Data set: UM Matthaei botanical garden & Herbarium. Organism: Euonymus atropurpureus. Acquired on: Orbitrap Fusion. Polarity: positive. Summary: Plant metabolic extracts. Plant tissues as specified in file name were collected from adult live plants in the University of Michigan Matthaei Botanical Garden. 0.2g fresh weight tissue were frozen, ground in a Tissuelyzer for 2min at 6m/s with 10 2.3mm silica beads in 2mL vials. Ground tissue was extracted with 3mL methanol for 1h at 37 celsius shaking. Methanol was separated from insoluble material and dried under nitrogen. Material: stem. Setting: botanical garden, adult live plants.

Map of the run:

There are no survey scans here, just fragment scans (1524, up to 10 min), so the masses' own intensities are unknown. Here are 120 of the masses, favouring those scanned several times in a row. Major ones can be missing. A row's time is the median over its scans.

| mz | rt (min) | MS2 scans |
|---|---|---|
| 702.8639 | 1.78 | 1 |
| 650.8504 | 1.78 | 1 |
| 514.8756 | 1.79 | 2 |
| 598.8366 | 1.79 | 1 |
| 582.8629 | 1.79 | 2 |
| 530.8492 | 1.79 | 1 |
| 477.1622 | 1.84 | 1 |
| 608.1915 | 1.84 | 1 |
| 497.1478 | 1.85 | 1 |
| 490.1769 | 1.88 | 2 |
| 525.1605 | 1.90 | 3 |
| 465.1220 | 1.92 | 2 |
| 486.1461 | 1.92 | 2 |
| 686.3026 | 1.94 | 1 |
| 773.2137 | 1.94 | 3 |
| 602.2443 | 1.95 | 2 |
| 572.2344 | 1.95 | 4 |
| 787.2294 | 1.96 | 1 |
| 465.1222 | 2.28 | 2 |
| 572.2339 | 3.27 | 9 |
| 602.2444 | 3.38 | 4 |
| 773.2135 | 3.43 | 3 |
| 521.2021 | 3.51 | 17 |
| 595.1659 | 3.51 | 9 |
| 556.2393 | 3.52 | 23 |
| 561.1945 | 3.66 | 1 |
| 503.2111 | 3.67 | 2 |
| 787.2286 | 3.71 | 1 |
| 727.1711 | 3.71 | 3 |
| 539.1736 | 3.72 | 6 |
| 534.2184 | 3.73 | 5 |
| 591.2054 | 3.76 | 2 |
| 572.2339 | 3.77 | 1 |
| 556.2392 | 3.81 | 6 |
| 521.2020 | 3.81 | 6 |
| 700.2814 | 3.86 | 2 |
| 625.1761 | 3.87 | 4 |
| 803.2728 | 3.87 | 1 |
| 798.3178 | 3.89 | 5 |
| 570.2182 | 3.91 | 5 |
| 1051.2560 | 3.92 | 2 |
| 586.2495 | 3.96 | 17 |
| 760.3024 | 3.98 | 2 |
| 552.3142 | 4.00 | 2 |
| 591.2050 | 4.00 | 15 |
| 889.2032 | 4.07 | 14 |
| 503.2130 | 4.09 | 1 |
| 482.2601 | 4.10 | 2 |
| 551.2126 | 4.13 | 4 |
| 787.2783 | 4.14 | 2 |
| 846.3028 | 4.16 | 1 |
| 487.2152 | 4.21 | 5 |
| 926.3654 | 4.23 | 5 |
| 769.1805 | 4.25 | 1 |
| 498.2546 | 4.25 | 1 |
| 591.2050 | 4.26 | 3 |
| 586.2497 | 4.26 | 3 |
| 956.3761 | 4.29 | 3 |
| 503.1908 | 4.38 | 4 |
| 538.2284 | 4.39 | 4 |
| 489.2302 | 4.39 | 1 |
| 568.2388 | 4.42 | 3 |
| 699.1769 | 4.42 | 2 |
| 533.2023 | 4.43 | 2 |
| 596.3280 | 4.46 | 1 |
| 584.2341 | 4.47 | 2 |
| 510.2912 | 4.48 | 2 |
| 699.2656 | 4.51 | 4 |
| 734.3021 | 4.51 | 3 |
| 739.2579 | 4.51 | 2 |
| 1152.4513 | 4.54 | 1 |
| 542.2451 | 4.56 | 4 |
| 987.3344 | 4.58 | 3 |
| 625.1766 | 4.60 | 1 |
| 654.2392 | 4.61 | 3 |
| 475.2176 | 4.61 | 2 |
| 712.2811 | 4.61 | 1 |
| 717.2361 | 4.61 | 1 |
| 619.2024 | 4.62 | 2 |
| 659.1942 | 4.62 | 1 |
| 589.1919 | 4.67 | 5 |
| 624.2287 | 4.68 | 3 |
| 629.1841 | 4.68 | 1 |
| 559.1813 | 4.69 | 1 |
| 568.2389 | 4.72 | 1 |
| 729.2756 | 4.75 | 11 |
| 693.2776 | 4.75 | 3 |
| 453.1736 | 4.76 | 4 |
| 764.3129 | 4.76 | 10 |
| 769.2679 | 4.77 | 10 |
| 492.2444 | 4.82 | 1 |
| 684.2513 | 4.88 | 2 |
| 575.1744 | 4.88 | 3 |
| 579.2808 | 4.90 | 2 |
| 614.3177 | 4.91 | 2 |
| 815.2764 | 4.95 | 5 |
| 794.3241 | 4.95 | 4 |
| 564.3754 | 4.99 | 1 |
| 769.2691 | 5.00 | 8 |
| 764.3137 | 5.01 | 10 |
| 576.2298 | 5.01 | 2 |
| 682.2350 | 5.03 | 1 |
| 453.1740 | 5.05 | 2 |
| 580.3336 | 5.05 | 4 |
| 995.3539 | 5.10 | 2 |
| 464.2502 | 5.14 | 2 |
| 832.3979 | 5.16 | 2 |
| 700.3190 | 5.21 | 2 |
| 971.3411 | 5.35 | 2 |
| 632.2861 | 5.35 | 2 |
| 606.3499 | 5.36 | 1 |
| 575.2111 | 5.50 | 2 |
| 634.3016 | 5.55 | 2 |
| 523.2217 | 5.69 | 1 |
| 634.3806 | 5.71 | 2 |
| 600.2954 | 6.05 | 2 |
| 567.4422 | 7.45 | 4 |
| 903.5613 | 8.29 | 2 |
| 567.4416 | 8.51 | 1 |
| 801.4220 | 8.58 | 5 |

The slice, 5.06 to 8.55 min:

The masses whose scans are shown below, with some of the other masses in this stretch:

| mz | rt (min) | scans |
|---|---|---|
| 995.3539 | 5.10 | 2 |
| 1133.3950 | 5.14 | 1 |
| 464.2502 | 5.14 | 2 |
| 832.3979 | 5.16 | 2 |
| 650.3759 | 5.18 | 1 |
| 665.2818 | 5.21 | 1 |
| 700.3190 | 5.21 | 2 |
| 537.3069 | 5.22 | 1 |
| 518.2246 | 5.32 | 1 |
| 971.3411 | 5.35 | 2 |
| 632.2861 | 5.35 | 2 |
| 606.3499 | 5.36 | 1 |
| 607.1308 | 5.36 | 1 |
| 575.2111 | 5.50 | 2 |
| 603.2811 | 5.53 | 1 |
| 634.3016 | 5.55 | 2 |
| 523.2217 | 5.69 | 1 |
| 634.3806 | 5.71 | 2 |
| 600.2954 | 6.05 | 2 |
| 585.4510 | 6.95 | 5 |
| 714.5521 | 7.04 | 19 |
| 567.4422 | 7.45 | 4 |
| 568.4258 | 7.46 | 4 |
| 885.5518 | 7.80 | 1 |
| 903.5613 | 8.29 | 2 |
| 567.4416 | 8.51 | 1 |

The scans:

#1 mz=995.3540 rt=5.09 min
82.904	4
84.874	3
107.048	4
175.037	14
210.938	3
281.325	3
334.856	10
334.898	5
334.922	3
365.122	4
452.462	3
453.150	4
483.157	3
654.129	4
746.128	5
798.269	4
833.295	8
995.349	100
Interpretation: Likely formula C48H60O21 ([M+Na]+, ion C48H60NaO21+). (p = 0.89). Likely class: Lignan glycosides. This scan alone may not settle the call.
Peaks:
107.048 C7H7O+
175.037 C8H8NaO3+
654.129 C24H30O21+•
746.128 C31H31NaO20+•
833.295 C42H50NaO16+
995.349 precursor
Chance of each structure for C48H60O21 [M+Na]+:
COc1cc(C(O)C(CO)Oc2c(OC)cc(C3OCC4C(c5cc(OC)c(OC(CO)C(O)c6ccc(OC7OC(CO)C(O)C(O)C7O)c(OC)c6)c(OC)c5)OCC34)cc2OC)ccc1O (in silico) (0.06)
COc1cc(C(O)C(CO)Oc2c(OC)cc(C3CC4OC(c5cc(OC)c(OC(CO)C(O)c6ccc(OC7OC(CO)C(O)C(O)C7O)c(OC)c6)c(OC)c5)CC4O3)cc2OC)ccc1O (in silico) (0.05)
other (0.89)

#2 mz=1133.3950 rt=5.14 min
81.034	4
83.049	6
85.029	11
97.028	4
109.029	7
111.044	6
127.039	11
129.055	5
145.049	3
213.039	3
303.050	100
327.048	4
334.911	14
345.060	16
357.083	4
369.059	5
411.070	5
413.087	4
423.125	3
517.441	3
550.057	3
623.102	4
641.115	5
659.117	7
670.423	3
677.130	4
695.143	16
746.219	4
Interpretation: Low-mass fragments fit 127.039 C6H7O3+, 111.044 C6H7O2+, 109.029 C6H5O2+, 85.029 C4H5O2+, 83.049 C5H7O+.

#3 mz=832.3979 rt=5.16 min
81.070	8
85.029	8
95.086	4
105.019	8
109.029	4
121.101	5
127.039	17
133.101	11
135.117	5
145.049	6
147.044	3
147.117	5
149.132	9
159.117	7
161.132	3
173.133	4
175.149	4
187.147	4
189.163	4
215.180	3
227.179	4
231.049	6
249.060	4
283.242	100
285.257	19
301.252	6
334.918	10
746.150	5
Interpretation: Likely formula C39H58O18 ([M+NH4]+, ion C39H62NO18+). (p = 0.94). Likely class: Steroids and steroid derivatives.
Peaks:
81.070 C6H9+
85.029 C4H5O2+
95.086 C7H11+
105.019 C3H5O4+
109.029 C6H5O2+
121.101 C9H13+
127.039 C6H7O3+
133.101 C10H13+
135.117 C10H15+
145.049 C6H9O4+
147.117 C11H15+
149.132 C11H17+
159.117 C12H15+
187.147 C14H19+
189.163 C14H21+
227.179 C17H23+
231.049 C9H11O7+
283.242 C21H31+
285.257 C21H33+
301.252 C21H33O+

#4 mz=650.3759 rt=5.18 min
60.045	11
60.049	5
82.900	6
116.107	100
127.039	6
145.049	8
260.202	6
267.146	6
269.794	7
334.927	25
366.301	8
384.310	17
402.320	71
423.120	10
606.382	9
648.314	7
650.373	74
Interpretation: Low-mass fragments fit 116.107 C6H14NO+, 60.045 C2H6NO+. Tentative formulas, best first: C31H56NO13+ 0.44.

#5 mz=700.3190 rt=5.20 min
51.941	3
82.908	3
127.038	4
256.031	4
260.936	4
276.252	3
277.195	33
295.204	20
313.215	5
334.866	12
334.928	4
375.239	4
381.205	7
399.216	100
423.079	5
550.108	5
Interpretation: Tentative composition C33H50NO15+. This ion alone may not settle the call. (p = 0.53).
Peaks:
277.195 C21H25+
295.204 C21H27O+
313.215 C21H29O2+
381.205 C24H29O4+
399.216 C24H31O5+

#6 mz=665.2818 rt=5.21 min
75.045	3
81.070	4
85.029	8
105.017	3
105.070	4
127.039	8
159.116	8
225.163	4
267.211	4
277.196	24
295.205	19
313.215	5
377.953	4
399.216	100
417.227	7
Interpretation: Tentative formulas, best first: C33H45O14+ 0.52. If right, neutral C33H44O14, [M+H]+. Under C33H45O14+: peaks explained: 417.227 C24H33O6+, 399.216 C24H31O5+, 313.215 C21H29O2+, 295.205 C21H27O+, 277.196 C21H25+, 225.163 C17H21+, 159.116 C12H15+, 127.039 C6H7O3+, 105.070 C8H9+, 85.029 C4H5O2+.

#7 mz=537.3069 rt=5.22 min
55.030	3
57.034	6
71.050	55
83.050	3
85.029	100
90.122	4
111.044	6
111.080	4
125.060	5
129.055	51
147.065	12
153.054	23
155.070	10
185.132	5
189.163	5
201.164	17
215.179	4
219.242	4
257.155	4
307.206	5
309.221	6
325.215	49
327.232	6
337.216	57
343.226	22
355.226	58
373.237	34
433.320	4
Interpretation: Likely formula C29H44O9 ([M+H]+, ion C29H45O9+). (p = 0.94).
Peaks:
57.034 C3H5O+
71.050 C4H7O+
85.029 C4H5O2+
111.044 C6H7O2+
111.080 C7H11O+
125.060 C7H9O2+
129.055 C6H9O3+
147.065 C6H11O4+
153.054 C8H9O3+
155.070 C8H11O3+
185.132 C14H17+
189.163 C14H21+
201.164 C15H21+
309.221 C22H29O+
325.215 C22H29O2+
327.232 C22H31O2+
343.226 C22H31O3+
355.226 C23H31O3+
373.237 C23H33O4+
Chance of each structure for C29H44O9 [M+H]+:
Rhodexin A, CC1OC(OC2CCC3(C)C(CCC4C3C(O)CC3(C)C(C5=CC(=O)OC5)CCC43O)C2)C(O)C(O)C1O (0.10)
other (0.90)

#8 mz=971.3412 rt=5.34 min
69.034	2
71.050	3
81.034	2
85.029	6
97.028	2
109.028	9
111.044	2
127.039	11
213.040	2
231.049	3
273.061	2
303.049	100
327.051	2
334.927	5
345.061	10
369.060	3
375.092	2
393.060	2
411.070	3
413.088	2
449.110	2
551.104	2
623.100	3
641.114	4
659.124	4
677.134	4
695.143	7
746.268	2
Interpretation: Low-mass fragments fit 127.039 C6H7O3+, 109.028 C6H5O2+, 85.029 C4H5O2+.

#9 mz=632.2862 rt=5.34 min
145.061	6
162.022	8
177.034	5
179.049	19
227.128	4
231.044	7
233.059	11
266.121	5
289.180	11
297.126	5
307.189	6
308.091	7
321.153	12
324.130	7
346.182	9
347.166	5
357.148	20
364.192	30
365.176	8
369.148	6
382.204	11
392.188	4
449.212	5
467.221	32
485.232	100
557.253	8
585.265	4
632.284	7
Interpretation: Tentative composition C28H46N3O11S+. (p = 0.56).
Peaks:
145.061 C5H9N2O3+
162.022 C5H8NO3S+
227.128 C12H19O4+
266.121 C14H20NO2S+
289.180 C18H25O3+
324.130 C12H22NO9+
364.192 C20H30NO3S+
369.148 C17H25N2O5S+
382.204 C20H32NO4S+
485.232 C23H37N2O7S+
557.253 C26H41N2O9S+ loss of C2H5NO2
632.284 precursor

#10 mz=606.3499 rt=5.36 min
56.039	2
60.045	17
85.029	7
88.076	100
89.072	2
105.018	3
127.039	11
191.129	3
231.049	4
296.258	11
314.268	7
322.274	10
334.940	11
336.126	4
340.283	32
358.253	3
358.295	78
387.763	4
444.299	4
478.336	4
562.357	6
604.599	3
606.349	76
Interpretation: Tentative composition C29H52NO12+. This scan alone may not settle the call. (p = 0.70).
Peaks:
85.029 C4H5O2+
127.039 C6H7O3+
296.258 C18H34NO2+
314.268 C18H36NO3+
322.274 C20H36NO2+
340.283 C20H38NO3+
358.295 C20H40NO4+
478.336 C24H48NO8+
562.357 C28H52NO10+ loss of CO2
606.349 precursor

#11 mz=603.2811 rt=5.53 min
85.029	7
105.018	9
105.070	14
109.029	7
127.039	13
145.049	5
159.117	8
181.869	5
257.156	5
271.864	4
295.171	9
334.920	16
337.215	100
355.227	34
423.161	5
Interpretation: Tentative composition C32H43O11+. (p = 0.68).
Peaks:
85.029 C4H5O2+
105.018 C3H5O4+
105.070 C8H9+
109.029 C6H5O2+
127.039 C6H7O3+
145.049 C6H9O4+
159.117 C12H15+
337.215 C23H29O2+
355.227 C23H31O3+

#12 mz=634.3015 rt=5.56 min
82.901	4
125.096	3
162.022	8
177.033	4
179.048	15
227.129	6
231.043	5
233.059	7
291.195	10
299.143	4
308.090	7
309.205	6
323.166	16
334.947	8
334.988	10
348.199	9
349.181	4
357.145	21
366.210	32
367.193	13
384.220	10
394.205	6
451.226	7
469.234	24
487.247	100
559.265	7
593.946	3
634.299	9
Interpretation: Likely formula C28H47N3O11S ([M+H]+, ion C28H48N3O11S+). (p = 0.81).
Peaks:
162.022 C5H8NO3S+
227.129 C12H19O4+
291.195 C18H27O3+
348.199 C20H30NO2S+
366.210 C20H32NO3S+
367.193 C20H31O4S+
384.220 C20H34NO4S+
451.226 C23H35N2O5S+
487.247 C23H39N2O7S+
559.265 C26H43N2O9S+ loss of C2H5NO2
634.299 precursor

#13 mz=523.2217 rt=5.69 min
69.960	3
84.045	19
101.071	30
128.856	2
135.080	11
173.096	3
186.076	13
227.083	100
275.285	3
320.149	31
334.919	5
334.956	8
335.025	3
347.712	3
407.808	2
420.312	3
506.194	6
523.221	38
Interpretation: Tentative formulas, best first: C24H35N4O7S+ 0.53; C18H36N4NaO12+ 0.34. Under C24H35N4O7S+: fragments: 506.194 C24H32N3O7S+, 320.149 C17H22NO5+, 186.076 C8H12NO4+, 135.080 C9H11O+, 101.071 C4H9N2O+, 84.045 C4H6NO+.

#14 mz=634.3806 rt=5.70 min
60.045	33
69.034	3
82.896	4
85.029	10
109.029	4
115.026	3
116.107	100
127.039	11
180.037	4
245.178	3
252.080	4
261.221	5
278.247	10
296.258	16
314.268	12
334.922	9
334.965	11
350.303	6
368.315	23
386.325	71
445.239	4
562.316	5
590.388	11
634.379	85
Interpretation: Low-mass fragments fit 116.107 C6H14NO+, 85.029 C4H5O2+, 60.045 C2H6NO+.

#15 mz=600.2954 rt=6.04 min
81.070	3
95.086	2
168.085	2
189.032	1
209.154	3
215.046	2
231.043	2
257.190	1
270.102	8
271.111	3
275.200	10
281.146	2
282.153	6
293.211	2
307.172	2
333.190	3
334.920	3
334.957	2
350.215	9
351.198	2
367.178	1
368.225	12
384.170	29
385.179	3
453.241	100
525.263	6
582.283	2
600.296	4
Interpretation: Tentative formulas, best first: C28H46N3O9S+ 0.18.

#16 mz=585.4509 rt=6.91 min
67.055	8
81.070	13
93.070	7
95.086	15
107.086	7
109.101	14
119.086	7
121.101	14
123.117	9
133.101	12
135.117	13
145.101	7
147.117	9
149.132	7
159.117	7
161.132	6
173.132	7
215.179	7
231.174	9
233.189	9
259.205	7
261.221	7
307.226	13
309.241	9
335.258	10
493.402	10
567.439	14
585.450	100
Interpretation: Tentative composition C37H61O5+.
Peaks:
67.055 C5H7+
81.070 C6H9+
93.070 C7H9+
95.086 C7H11+
107.086 C8H11+
109.101 C8H13+
119.086 C9H11+
121.101 C9H13+
123.117 C9H15+
133.101 C10H13+
135.117 C10H15+
145.101 C11H13+
147.117 C11H15+
149.132 C11H17+
159.117 C12H15+
161.132 C12H17+
173.132 C13H17+
215.179 C16H23+
231.174 C16H23O+
233.189 C16H25O+
259.205 C18H27O+
261.221 C18H29O+
307.226 C19H31O3+
309.241 C19H33O3+
335.258 C21H35O3+
493.402 C34H53O2+ loss of C3H8O3
567.439 C37H59O4+ loss of H2O
585.450 precursor

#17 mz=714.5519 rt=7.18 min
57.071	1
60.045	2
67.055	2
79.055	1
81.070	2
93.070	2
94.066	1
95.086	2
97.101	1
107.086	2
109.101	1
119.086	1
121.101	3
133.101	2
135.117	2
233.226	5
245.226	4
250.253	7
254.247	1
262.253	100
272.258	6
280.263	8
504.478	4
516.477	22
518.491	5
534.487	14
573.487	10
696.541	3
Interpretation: Tentatively the lipid HexCer 34:2;O3 (C40H75NO9, [M+H]+). (p = 0.63).
Peaks:
233.226 C17H29+
250.253 C17H32N+
262.253 C18H32N+
272.258 C16H34NO2+
280.263 C18H34NO+
516.477 C34H62NO2+
518.491 C34H64NO2+
534.487 C34H64NO3+
573.487 C37H65O4+

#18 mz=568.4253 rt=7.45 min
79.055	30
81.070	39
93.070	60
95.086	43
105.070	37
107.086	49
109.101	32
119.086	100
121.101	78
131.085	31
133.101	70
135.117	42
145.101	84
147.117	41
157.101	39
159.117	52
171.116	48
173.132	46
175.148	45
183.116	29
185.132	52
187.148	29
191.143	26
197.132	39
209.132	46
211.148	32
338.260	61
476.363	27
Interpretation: Tentative composition C40H55O2+. The selected precursor is its M+1 isotope peak. (p = 0.83)

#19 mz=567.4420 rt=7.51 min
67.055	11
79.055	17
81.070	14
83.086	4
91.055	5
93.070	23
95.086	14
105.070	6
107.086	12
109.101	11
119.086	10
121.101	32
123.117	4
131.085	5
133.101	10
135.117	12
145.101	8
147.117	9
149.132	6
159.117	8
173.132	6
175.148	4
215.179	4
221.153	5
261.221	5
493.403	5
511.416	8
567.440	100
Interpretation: The ion is C37H59O4+. (p = 0.99).
Peaks:
67.055 C5H7+
79.055 C6H7+
81.070 C6H9+
83.086 C6H11+
91.055 C7H7+
93.070 C7H9+
95.086 C7H11+
105.070 C8H9+
107.086 C8H11+
109.101 C8H13+
119.086 C9H11+
121.101 C9H13+
123.117 C9H15+
131.085 C10H11+
133.101 C10H13+
135.117 C10H15+
145.101 C11H13+
147.117 C11H15+
149.132 C11H17+
159.117 C12H15+
173.132 C13H17+
175.148 C13H19+
215.179 C16H23+
221.153 C14H21O2+
261.221 C18H29O+
493.403 C34H53O2+ loss of C3H6O2
511.416 C34H55O3+ loss of C3H4O
567.440 precursor

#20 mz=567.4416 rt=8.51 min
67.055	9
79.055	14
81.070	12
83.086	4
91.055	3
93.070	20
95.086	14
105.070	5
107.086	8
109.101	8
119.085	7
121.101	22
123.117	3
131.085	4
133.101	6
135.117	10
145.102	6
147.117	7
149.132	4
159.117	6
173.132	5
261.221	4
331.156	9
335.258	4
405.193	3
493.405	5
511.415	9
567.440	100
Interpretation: The ion is C37H59O4+. (p = 0.99).
Peaks:
67.055 C5H7+
79.055 C6H7+
81.070 C6H9+
83.086 C6H11+
91.055 C7H7+
93.070 C7H9+
95.086 C7H11+
105.070 C8H9+
107.086 C8H11+
109.101 C8H13+
119.085 C9H11+
121.101 C9H13+
123.117 C9H15+
131.085 C10H11+
133.101 C10H13+
135.117 C10H15+
145.102 C11H13+
147.117 C11H15+
149.132 C11H17+
159.117 C12H15+
173.132 C13H17+
261.221 C18H29O+
335.258 C21H35O3+
493.405 C34H53O2+ loss of C3H6O2
511.415 C34H55O3+ loss of C3H4O
567.440 precursor

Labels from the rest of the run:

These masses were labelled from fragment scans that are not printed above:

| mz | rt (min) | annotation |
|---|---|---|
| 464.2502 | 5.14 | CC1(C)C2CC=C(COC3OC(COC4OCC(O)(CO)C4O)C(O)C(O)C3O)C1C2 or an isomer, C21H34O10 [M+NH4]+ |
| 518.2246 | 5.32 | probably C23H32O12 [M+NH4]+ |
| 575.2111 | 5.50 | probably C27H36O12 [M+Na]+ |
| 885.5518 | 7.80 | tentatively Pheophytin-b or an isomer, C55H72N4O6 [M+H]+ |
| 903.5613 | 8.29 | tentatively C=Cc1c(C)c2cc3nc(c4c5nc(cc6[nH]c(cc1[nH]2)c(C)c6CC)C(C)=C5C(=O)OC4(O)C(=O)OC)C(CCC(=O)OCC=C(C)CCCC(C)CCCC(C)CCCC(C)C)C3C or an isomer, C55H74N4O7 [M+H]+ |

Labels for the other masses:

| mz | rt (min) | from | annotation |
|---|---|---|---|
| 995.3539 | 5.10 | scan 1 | probably C48H60O21 [M+Na]+ |
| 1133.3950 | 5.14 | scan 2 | not assigned |
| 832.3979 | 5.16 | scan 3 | probably C39H58O18 [M+NH4]+ |
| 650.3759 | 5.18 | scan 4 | not assigned |
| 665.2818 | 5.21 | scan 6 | not assigned |
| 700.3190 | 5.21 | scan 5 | tentatively C33H50NO15+ |
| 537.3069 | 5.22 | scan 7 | probably C29H44O9 [M+H]+ |
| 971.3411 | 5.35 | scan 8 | not assigned |
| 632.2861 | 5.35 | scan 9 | tentatively C28H46N3O11S+ |
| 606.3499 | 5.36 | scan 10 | tentatively C29H52NO12+ |
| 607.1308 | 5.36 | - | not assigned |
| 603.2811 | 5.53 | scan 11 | tentatively C32H43O11+ |
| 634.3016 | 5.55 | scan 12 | probably C28H47N3O11S [M+H]+ |
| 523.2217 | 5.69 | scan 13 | not assigned |
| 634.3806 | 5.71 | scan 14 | not assigned |
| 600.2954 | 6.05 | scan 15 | not assigned |
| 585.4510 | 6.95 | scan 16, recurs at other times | tentatively C37H61O5+ (perhaps background, or a peak's tail) |
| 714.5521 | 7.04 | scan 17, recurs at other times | tentatively HexCer 34:2;O3, C40H75NO9 [M+H]+ (perhaps background, or a peak's tail) |
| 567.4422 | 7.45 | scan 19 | C37H59O4+ |
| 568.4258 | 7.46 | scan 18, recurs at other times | perhaps an isotope peak of C40H55O2+ (perhaps background, or a peak's tail) |
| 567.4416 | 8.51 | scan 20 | C37H59O4+ |